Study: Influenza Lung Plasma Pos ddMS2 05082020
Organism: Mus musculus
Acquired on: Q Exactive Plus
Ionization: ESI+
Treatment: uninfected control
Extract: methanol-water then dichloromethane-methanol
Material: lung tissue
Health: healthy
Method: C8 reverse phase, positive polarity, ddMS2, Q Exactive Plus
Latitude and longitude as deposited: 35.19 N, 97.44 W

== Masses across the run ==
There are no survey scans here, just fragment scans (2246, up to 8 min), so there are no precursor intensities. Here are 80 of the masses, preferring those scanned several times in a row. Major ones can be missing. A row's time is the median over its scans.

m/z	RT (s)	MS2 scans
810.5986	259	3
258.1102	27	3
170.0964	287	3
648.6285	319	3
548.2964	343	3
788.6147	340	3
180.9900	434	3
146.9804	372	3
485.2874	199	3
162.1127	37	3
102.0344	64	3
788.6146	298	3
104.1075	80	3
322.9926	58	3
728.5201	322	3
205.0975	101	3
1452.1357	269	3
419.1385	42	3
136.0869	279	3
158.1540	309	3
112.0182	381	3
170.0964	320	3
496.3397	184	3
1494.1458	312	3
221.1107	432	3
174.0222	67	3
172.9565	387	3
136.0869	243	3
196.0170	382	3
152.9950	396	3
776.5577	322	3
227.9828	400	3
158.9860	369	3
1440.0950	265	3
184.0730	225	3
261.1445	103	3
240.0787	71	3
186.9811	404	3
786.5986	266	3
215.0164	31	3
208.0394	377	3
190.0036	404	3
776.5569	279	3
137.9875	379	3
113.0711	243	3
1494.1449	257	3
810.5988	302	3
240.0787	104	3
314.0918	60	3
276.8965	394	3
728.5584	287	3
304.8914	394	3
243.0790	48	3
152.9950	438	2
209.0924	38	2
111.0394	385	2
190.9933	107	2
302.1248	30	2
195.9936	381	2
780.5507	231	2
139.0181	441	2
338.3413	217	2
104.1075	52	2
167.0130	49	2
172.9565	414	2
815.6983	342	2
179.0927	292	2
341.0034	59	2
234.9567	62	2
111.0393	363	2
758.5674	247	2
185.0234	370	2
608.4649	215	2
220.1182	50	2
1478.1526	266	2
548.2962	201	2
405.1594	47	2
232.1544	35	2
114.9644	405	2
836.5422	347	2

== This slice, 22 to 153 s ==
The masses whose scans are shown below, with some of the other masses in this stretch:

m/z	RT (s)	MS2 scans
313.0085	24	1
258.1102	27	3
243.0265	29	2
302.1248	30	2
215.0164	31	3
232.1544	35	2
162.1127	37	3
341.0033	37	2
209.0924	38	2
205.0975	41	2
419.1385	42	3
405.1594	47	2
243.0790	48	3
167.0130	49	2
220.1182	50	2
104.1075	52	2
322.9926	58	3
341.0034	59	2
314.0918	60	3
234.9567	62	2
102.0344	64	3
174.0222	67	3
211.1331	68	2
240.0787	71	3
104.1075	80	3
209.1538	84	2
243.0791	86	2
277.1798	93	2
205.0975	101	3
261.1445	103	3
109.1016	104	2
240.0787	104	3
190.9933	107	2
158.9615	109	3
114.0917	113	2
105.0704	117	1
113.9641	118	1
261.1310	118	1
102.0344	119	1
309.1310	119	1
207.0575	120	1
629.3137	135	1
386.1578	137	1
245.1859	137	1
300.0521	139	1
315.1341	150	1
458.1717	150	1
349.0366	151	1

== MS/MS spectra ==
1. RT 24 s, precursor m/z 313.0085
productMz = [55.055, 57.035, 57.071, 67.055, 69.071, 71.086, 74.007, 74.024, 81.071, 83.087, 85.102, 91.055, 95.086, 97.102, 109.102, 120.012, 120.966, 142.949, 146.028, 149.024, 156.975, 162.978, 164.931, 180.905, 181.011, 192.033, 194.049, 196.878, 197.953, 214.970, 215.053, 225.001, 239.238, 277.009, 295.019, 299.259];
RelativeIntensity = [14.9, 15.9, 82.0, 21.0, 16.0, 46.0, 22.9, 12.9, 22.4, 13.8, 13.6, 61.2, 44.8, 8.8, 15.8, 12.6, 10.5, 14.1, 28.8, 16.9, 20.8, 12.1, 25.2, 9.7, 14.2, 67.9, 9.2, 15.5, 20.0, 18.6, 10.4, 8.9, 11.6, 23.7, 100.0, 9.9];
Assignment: By mass alone: 109.102 C8H13+, 97.102 C7H13+, 95.086 C7H11+, 91.055 C7H7+, 85.102 C6H13+, 83.087 C6H11+, 81.071 C6H9+, 74.024 C2H4NO2+, 71.086 C5H11+, 69.071 C5H9+, 67.055 C5H7+, 57.071 C4H9+, 57.035 C3H5O+, 55.055 C4H7+. Formula: undetermined. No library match.

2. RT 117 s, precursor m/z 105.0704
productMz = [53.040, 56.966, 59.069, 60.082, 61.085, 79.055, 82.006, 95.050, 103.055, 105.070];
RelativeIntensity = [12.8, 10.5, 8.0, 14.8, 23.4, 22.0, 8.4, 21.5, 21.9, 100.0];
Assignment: Composition C8H9+; not identified further.

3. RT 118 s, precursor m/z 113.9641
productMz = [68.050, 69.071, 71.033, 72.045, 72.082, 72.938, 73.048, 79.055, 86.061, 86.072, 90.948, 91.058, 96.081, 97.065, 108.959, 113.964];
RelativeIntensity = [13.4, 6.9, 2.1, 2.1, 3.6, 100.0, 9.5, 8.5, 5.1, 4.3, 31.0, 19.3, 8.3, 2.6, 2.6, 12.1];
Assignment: Probably not a sample metabolite as such: iron adduct ion, FeC2H4NO+.

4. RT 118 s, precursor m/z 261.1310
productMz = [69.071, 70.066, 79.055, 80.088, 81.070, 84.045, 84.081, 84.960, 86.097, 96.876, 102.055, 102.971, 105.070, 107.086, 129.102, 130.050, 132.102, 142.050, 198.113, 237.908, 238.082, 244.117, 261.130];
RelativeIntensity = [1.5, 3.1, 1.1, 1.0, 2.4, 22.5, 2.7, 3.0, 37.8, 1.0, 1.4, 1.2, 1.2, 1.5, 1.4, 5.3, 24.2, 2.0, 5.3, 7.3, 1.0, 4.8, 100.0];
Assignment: Likely inorganic or metal-containing ion. A better scan would help confirm this.

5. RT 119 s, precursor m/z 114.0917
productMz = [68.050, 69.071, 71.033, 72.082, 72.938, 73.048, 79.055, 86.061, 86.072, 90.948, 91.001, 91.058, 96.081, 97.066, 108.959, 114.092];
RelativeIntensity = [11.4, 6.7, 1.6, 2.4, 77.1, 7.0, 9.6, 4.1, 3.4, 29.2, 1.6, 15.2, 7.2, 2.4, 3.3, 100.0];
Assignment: Likely formula C6H11NO ([M+H]+, ion C6H12NO+).

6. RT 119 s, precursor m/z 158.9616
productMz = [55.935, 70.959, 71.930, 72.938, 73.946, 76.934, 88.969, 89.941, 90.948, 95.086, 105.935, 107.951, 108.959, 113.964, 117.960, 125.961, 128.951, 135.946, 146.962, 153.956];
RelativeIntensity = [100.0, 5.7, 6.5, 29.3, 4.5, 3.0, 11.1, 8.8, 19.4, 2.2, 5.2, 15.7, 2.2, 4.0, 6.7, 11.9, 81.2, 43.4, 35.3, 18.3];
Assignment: Likely salt cluster ion.

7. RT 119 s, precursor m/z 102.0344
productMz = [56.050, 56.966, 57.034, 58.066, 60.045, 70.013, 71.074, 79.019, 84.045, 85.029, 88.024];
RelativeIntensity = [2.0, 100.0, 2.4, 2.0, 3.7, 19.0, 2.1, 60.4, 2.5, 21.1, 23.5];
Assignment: Formula: undetermined. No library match.

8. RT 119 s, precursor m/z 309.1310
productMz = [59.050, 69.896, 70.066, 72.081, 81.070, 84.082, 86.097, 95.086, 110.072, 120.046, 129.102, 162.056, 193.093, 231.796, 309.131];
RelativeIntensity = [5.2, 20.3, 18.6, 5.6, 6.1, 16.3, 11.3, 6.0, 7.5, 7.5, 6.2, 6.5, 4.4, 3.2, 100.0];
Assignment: By mass alone: 110.072 C5H8N3+, 95.086 C7H11+, 86.097 C5H12N+, 84.082 C5H10N+, 81.070 C6H9+, 72.081 C4H10N+, 70.066 C4H8N+, 59.050 C3H7O+. Formula: undetermined. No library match.

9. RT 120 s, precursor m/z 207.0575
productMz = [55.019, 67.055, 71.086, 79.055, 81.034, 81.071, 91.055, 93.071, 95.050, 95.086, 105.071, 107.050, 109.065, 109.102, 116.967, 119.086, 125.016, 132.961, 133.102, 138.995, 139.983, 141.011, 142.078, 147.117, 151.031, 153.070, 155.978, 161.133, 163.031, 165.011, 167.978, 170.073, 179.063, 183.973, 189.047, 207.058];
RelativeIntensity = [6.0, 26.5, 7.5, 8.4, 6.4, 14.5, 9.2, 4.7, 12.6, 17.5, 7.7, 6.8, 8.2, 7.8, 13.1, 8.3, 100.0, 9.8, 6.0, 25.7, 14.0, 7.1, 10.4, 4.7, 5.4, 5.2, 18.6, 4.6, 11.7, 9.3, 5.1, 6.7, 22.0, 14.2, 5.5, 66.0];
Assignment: Best ion formula, uncertain: C12H12ClO+. This ion alone may not settle the call.
Annotated peaks: 55.019: C3H3O+; 67.055: C5H7+; 79.055: C6H7+; 81.034: C5H5O+; 81.071: C6H9+; 91.055: C7H7+; 93.071: C7H9+; 95.050: C6H7O+; 105.071: C8H9+; 107.050: C7H7O+; 109.065: C7H9O+; 119.086: C9H11+; 125.016: C7H6Cl+; 138.995: C7H4ClO+; 141.011: C7H6ClO+; 142.078: C11H10+•; 151.031: C9H8Cl+; 163.031: C10H8Cl+; 165.011: C9H6ClO+; 179.063: C11H12Cl+; 189.047: C12H10Cl+; 207.058: C12H12ClO+ (precursor)

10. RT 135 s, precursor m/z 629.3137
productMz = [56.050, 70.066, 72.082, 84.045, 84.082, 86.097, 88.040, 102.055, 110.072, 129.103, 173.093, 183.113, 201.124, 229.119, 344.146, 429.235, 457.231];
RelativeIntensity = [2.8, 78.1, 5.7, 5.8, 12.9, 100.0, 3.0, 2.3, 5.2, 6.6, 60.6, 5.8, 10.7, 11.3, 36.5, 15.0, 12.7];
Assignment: Likely formula C27H44N6O11 ([M+H]+, ion C27H45N6O11+). Class: Polypeptides.
Annotated peaks: 70.066: C4H8N+; 72.082: C4H10N+; 84.045: C4H6NO+; 84.082: C5H10N+; 86.097: C5H12N+; 110.072: C5H8N3+; 129.103: C6H13N2O+; 173.093: C7H13N2O3+; 183.113: C9H15N2O2+; 201.124: C9H17N2O3+; 229.119: C10H17N2O4+; 457.231: C20H33N4O8+

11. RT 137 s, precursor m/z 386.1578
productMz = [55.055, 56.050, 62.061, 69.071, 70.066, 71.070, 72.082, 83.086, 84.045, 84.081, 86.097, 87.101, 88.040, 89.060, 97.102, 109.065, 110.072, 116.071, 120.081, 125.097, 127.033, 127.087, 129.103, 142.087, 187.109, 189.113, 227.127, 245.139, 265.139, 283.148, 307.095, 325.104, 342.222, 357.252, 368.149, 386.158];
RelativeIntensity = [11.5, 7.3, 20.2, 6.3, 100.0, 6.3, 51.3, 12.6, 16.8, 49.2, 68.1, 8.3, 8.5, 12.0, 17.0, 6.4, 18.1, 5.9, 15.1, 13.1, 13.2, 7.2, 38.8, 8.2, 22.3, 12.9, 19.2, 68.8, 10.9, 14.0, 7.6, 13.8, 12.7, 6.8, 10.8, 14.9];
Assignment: Precursor loses H2O to 368.149, C2H8NO4P to 245.139. By mass alone: 142.087 C7H12NO2+, 120.081 C8H10N+, 116.071 C5H10NO2+, 110.072 C5H8N3+, 109.065 C7H9O+, 97.102 C7H13+, 89.060 C4H9O2+, 88.040 C3H6NO2+, 86.097 C5H12N+, 84.081 C5H10N+, 84.045 C4H6NO+, 83.086 C6H11+, 72.082 C4H10N+, 70.066 C4H8N+, 69.071 C5H9+, 62.061 C2H8NO+, 56.050 C3H6N+, 55.055 C4H7+. Formula: undetermined. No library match.

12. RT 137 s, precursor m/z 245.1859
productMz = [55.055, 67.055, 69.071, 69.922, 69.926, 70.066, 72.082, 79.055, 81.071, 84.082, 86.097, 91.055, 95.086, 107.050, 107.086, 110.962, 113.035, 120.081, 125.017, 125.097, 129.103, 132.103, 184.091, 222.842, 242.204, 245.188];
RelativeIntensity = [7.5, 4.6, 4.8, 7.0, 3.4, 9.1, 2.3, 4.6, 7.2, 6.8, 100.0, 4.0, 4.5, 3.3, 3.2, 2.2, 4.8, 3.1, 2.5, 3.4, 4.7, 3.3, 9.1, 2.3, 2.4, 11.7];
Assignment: [M+H]+ of C12H24N2O3; probably H-Leu-Ile-OH, CCC(C)C(NC(=O)C(N)CC(C)C)C(=O)O or a near isomer. Class: Carboxylic acids and derivatives.
Annotated peaks: 55.055: C4H7+; 67.055: C5H7+; 69.071: C5H9+; 70.066: C4H8N+; 79.055: C6H7+; 81.071: C6H9+; 84.082: C5H10N+; 86.097: C5H12N+; 95.086: C7H11+; 113.035: C4H5N2O2+; 129.103: C6H13N2O+; 245.188: C12H25N2O3+ (precursor)
Ranked candidates for C12H24N2O3 [M+H]+: H-Leu-Ile-OH, CCC(C)C(NC(=O)C(N)CC(C)C)C(=O)O: 10%; Leucylleucine, CC(C)CC(N)C(=O)NC(CC(C)C)C(=O)O: 5%; H-Ile-Leu-OH, CCC(C)C(N)C(=O)NC(CC(C)C)C(=O)O: 5%; Isoleucylisoleucine, CCC(C)C(N)C(=O)NC(C(=O)O)C(C)CC: 4%; something else: 76%

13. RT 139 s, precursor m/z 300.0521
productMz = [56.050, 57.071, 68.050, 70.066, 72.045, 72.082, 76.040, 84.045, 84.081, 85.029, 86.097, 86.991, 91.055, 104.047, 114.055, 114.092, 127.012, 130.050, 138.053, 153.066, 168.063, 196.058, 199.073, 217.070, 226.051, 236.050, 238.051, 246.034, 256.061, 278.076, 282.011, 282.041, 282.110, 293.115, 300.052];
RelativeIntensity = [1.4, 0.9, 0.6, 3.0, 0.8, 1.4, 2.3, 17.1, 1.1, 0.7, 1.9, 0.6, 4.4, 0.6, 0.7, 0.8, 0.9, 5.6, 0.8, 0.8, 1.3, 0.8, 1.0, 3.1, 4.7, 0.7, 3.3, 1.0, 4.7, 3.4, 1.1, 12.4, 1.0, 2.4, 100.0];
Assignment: By mass alone: 130.050 C5H8NO3+, 91.055 C7H7+, 86.097 C5H12N+, 84.081 C5H10N+, 84.045 C4H6NO+, 76.040 C2H6NO2+, 72.082 C4H10N+, 70.066 C4H8N+, 57.071 C4H9+, 56.050 C3H6N+. Formula: undetermined. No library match.

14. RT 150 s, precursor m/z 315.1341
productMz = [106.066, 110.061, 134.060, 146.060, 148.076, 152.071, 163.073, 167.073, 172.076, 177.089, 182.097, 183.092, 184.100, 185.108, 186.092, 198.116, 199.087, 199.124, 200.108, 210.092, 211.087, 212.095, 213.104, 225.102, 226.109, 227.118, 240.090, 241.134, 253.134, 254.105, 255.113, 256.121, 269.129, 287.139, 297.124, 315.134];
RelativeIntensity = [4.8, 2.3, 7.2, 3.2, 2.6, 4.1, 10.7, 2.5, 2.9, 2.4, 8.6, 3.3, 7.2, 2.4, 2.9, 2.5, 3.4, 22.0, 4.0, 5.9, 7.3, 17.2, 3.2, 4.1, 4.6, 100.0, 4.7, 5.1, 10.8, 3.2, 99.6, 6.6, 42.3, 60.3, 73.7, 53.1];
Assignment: [M+H]+ of C17H18N2O4; a weak lead is C=CC1=C(C)C(=O)NC1=Cc1[nH]c(C=O)c(CCC(=O)O)c1C or something close to it. Class: Tetrapyrroles and derivatives.
Annotated peaks: 106.066: C7H8N+; 134.060: C8H8NO+; 152.071: C8H10NO2+; 163.073: C5H11N2O4+; 182.097: C13H12N+; 199.124: C13H15N2+; 210.092: C14H12NO+; 211.087: C13H11N2O+; 212.095: C13H12N2O+•; 226.109: C11H16NO4+; 227.118: C14H15N2O+; 241.134: C15H17N2O+; 253.134: C16H17N2O+; 255.113: C15H15N2O2+; 269.129: C16H17N2O2+; 287.139: C16H19N2O3+; 297.124: C17H17N2O3+; 315.134: C17H19N2O4+ (precursor)
Ranked candidates for C17H18N2O4 [M+H]+: C=CC1=C(C)C(=O)NC1=Cc1[nH]c(C=O)c(CCC(=O)O)c1C: 41%; C=CC1=C(C)C(=Cc2[nH]c(C=O)c(CCC(=O)O)c2C)NC1=O: 23%; something else: 36%

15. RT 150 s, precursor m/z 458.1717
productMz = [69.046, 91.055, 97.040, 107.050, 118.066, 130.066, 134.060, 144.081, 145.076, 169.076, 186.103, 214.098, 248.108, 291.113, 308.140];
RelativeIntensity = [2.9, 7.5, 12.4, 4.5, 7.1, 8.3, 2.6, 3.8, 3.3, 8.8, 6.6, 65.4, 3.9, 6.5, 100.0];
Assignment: Best ion formula, uncertain: C26H24N3O5+.
Annotated peaks: 91.055: C7H7+; 97.040: C4H5N2O+; 107.050: C7H7O+; 118.066: C8H8N+; 130.066: C9H8N+; 169.076: C11H9N2+; 186.103: C11H12N3+; 214.098: C12H12N3O+; 291.113: C18H15N2O2+; 308.140: C18H18N3O2+

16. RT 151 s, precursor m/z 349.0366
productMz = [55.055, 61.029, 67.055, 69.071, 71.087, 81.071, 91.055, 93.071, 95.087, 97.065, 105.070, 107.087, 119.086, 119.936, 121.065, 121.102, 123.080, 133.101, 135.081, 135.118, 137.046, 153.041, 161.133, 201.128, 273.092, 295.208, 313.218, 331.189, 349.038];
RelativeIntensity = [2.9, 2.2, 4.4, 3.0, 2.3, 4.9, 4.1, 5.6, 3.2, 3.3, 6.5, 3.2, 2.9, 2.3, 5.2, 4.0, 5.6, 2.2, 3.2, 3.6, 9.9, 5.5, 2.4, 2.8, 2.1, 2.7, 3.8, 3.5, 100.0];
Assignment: By mass alone: 135.118 C10H15+, 135.081 C9H11O+, 133.101 C10H13+, 121.102 C9H13+, 119.086 C9H11+, 107.087 C8H11+, 105.070 C8H9+, 97.065 C6H9O+, 95.087 C7H11+, 93.071 C7H9+, 91.055 C7H7+, 81.071 C6H9+, 71.087 C5H11+, 69.071 C5H9+, 67.055 C5H7+, 61.029 C2H5O2+, 55.055 C4H7+. Formula candidates: C10H14N4O6PS+, score 0.15. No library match.

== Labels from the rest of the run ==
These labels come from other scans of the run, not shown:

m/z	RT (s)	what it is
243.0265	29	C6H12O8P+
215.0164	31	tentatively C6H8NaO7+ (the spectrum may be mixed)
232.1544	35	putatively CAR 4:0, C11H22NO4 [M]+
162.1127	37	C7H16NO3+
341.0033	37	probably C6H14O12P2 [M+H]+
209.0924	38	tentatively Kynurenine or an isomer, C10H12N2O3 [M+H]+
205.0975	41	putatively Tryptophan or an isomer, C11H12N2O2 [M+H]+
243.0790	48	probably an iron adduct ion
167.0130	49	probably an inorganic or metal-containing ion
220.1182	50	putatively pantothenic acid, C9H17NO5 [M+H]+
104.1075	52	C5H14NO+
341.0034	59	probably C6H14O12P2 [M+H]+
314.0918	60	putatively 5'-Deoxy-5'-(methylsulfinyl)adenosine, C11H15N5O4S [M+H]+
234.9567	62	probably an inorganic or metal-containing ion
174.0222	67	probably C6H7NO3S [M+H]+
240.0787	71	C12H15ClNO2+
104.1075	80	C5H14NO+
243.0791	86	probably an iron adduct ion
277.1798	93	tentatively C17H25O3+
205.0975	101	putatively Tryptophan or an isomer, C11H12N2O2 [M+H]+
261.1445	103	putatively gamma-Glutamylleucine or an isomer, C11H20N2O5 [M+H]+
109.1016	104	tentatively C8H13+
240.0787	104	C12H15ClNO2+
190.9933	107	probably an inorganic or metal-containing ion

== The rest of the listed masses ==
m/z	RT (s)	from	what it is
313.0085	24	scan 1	unassigned
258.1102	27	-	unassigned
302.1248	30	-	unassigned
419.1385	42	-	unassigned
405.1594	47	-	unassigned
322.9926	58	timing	probably [M+H-H2O]+ of the molecule that gives 341.0034 (C6H14O12P2)
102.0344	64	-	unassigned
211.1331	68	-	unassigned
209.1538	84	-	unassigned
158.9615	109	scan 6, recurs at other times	probably a salt cluster ion (perhaps background, or a peak's tail)
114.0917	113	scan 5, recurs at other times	probably C6H11NO [M+H]+ (perhaps background, or a peak's tail)
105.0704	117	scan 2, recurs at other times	probably C8H9+ (perhaps background, or a peak's tail)
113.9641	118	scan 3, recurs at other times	probably an iron adduct ion (perhaps background, or a peak's tail)
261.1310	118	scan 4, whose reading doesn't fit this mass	unassigned
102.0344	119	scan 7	unassigned
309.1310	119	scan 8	unassigned
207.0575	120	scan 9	tentatively C12H12ClO+
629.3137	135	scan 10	probably C27H44N6O11 [M+H]+
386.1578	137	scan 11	unassigned
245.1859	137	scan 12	likely H-Leu-Ile-OH or an isomer, C12H24N2O3 [M+H]+
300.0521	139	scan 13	unassigned
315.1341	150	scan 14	tentatively C=CC1=C(C)C(=O)NC1=Cc1[nH]c(C=O)c(CCC(=O)O)c1C or an isomer, C17H18N2O4 [M+H]+
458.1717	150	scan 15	tentatively C26H24N3O5+
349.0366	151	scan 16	unassigned

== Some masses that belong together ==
- At 59 s, 2 masses probably come from one molecule, C6H14O12P2: 341.0034 [M+H]+ and 322.9926 [M+H-H2O]+.